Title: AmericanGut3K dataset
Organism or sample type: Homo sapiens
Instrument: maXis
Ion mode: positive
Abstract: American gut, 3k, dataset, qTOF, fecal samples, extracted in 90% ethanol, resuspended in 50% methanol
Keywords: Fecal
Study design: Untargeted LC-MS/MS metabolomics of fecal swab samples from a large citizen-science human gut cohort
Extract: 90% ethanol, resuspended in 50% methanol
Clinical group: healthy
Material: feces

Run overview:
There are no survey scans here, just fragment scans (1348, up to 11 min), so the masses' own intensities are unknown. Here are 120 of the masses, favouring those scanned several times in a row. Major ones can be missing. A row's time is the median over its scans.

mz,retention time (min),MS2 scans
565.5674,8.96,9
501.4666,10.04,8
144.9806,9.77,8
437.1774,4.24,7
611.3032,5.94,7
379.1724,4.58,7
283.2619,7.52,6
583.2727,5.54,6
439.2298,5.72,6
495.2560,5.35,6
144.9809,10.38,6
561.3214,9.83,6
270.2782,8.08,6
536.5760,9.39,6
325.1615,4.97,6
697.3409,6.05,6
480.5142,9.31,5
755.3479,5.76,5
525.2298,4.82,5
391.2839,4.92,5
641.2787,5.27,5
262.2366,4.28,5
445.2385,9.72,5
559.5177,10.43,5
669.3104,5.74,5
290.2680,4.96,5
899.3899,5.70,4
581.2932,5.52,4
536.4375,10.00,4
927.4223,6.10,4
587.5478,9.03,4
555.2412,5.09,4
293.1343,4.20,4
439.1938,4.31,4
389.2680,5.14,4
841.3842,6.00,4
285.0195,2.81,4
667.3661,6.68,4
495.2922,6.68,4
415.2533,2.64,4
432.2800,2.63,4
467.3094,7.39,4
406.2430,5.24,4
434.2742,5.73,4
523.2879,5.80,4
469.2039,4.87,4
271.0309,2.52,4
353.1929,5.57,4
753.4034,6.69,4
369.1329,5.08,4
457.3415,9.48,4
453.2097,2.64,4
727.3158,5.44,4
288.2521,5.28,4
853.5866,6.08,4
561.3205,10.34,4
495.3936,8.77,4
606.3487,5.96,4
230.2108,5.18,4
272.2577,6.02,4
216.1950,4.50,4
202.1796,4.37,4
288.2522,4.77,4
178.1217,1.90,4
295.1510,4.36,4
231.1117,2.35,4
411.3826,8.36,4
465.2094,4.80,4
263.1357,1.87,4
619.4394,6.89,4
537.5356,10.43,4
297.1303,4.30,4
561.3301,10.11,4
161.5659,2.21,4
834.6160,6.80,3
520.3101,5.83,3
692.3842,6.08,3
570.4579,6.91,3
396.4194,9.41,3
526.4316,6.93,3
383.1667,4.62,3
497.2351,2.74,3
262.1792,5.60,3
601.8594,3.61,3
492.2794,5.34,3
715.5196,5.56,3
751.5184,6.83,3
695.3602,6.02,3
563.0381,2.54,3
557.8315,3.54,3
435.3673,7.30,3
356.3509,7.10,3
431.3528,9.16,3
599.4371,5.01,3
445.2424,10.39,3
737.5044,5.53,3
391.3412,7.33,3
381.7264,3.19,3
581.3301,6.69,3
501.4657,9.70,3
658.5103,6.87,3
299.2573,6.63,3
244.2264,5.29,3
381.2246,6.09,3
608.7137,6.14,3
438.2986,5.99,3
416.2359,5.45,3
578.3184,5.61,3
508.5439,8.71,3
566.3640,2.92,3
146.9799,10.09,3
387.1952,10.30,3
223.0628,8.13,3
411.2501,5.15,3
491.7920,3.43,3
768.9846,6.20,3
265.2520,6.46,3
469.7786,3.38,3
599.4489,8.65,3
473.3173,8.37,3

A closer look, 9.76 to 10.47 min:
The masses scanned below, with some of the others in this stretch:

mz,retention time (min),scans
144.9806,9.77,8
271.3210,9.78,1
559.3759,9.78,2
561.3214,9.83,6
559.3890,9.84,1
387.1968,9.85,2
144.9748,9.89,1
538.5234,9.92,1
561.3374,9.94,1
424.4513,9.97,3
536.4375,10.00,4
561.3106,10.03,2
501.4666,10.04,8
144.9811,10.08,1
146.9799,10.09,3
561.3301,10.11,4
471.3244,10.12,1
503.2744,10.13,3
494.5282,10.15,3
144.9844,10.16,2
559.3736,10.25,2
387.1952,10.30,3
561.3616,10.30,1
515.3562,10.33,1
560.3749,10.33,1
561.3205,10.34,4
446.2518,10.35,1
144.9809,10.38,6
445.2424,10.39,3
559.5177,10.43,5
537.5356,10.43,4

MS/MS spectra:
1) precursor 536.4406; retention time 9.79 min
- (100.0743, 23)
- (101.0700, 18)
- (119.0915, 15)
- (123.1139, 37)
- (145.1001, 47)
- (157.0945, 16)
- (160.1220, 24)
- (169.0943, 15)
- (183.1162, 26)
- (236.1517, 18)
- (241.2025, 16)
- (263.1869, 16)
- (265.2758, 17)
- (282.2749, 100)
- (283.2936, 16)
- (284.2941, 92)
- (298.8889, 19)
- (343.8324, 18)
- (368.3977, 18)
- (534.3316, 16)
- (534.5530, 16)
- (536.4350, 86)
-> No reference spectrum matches. No confident formula. By mass alone: 145.1001 C11H13+, 101.0700 C4H9N2O+.

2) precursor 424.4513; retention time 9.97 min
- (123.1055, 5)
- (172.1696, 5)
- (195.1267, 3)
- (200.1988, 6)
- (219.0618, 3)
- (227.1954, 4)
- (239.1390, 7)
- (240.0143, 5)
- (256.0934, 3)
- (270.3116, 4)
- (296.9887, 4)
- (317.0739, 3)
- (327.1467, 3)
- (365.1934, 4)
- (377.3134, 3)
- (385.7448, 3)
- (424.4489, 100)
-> Ion formula probably C28H58NO+. A better scan would help confirm this.

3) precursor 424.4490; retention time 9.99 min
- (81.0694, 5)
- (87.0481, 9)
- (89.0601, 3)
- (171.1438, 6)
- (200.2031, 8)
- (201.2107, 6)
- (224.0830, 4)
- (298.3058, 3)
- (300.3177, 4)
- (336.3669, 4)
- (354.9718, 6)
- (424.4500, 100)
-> Ion formula probably C28H58NO+. A better scan would help confirm this.

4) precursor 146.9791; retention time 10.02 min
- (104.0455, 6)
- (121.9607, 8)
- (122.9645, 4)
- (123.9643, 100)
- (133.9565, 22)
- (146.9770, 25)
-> Likely inorganic or metal-containing ion. Estimated probability 0.80.

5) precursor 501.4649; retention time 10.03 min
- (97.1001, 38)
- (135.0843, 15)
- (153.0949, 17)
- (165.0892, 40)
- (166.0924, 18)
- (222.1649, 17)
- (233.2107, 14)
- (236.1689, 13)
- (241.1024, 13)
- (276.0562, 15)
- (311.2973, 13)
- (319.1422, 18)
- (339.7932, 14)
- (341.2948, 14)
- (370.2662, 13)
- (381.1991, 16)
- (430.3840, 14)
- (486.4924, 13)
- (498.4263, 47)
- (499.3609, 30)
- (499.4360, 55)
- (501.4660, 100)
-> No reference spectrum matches. No confident formula. By mass alone: 97.1001 C7H13+.

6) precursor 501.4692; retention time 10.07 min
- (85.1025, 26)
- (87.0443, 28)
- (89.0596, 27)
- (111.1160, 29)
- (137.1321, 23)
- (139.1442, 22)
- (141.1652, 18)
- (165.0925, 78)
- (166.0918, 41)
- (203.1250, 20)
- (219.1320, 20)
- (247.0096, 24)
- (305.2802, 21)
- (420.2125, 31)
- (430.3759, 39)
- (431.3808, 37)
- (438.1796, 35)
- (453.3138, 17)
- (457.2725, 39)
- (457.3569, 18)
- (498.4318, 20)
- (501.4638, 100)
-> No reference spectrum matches. No confident formula. By mass alone: 137.1321 C10H17+, 111.1160 C8H15+, 89.0596 C4H9O2+, 87.0443 C4H7O2+.

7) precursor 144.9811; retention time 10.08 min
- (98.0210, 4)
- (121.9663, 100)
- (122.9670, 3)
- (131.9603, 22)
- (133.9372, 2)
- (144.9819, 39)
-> Likely inorganic or metal-containing ion. Estimated probability 0.80.

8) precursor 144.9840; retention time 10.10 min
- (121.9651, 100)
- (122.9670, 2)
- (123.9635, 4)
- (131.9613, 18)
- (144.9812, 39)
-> Ion formula probably C5H2N2NaS+. A better scan would help confirm this. Much of the strong signal is not assigned to this ion.

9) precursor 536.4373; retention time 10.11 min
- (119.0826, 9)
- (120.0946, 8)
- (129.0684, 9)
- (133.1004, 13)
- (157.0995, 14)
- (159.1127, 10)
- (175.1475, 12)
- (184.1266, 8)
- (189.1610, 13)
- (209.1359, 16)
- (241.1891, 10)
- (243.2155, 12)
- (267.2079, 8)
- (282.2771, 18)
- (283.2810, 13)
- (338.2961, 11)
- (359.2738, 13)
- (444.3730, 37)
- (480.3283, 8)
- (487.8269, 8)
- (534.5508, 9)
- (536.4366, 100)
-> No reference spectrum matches. No confident formula. By mass alone: 133.1004 C10H13+.

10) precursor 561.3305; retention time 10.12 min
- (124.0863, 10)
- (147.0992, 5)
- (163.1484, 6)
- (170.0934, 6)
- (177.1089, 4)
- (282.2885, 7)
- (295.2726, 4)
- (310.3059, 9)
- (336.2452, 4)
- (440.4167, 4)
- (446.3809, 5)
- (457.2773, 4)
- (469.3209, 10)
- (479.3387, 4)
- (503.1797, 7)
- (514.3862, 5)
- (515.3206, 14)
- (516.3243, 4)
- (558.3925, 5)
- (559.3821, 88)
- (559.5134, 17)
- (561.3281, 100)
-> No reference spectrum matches. No confident formula. By mass alone: 163.1484 C12H19+, 124.0863 C6H10N3+.

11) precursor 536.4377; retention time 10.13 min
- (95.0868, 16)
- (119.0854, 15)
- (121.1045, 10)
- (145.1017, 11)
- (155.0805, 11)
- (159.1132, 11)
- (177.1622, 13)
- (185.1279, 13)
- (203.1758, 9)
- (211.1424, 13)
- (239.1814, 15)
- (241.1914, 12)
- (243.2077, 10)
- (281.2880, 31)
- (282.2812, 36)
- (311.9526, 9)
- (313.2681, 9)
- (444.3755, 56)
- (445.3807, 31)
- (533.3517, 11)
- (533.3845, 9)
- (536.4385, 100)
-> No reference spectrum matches. No confident formula. By mass alone: 145.1017 C11H13+, 119.0854 C9H11+.

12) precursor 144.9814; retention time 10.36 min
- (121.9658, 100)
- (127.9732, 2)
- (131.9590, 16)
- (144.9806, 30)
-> Ion formula probably C2H7ClO3P+. Much of the strong signal is not assigned to this ion.

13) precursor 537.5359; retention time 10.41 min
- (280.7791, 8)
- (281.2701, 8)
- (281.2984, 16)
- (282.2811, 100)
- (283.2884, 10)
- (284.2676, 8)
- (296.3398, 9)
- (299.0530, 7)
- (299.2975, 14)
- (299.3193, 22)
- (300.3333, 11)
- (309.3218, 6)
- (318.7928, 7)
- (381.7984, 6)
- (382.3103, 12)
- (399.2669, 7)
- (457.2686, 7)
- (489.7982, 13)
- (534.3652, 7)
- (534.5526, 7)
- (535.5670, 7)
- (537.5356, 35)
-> Ion formula probably C34H69N2O2+.

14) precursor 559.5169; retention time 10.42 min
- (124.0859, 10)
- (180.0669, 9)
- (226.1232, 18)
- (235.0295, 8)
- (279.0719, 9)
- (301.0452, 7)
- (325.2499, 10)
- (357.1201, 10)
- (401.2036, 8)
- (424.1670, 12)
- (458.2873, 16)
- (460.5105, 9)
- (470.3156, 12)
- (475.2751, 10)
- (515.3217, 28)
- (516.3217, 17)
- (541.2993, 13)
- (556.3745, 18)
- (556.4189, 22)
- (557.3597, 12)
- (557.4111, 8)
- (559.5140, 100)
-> Ion formula probably C34H68N2NaO2+. This ion alone may not settle the call.

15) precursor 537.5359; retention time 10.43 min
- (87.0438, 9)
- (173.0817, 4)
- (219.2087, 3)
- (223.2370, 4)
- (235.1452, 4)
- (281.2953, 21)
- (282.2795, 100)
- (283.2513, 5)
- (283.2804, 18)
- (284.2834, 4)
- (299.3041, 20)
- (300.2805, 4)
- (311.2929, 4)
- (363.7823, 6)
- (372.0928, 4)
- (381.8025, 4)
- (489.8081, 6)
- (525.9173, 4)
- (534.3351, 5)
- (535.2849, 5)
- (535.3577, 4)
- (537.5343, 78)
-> Tentatively N-[2-(hexadecanoylamino)ethyl]hexadecanamide, CCCCCCCCCCCCCCCC(=O)NCCNC(=O)CCCCCCCCCCCCCCC or a related isomer (C34H68N2O2, [M+H]+). Estimated probability 0.68.
Peaks: 87.0438 C4H7O2+ | 281.2953 C18H37N2+ | 282.2795 C18H36NO+ | 299.3041 C18H39N2O+ | 311.2929 C20H39O2+ | 537.5343 precursor

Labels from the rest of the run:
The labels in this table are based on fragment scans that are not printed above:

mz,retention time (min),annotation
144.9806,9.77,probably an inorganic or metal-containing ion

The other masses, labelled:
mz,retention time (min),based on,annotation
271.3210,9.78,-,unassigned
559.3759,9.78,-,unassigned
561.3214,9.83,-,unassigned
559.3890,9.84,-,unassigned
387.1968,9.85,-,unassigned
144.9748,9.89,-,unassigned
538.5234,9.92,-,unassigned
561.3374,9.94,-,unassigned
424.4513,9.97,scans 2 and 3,tentatively C28H58NO+
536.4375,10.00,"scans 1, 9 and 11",unassigned
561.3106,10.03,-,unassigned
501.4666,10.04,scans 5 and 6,unassigned
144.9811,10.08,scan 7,probably an inorganic or metal-containing ion
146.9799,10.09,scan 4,probably an inorganic or metal-containing ion
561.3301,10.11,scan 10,unassigned
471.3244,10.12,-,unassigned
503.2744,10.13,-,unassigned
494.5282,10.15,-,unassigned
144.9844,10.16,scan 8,tentatively C5H2N2NaS+ (the spectrum may be mixed)
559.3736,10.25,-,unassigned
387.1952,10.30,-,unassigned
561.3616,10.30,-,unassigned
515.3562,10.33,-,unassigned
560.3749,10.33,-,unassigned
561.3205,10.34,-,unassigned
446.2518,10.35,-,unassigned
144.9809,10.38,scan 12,tentatively C2H7ClO3P+ (the spectrum may be mixed)
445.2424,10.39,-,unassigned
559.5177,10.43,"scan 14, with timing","probably [M+Na]+ of the molecule that gives 537.5356 (tentatively N-[2-(hexadecanoylamino)ethyl]hexadecanamide or an isomer), usually a lab contaminant"
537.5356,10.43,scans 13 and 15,"tentatively N-[2-(hexadecanoylamino)ethyl]hexadecanamide or an isomer, C34H68N2O2 [M+H]+, usually a lab contaminant"

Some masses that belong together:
- At 10.43 min, 2 masses probably come from one molecule, tentatively N-[2-(hexadecanoylamino)ethyl]hexadecanamide or an isomer (C34H68N2O2), usually a lab contaminant: 537.5356 [M+H]+ and 559.5177 [M+Na]+.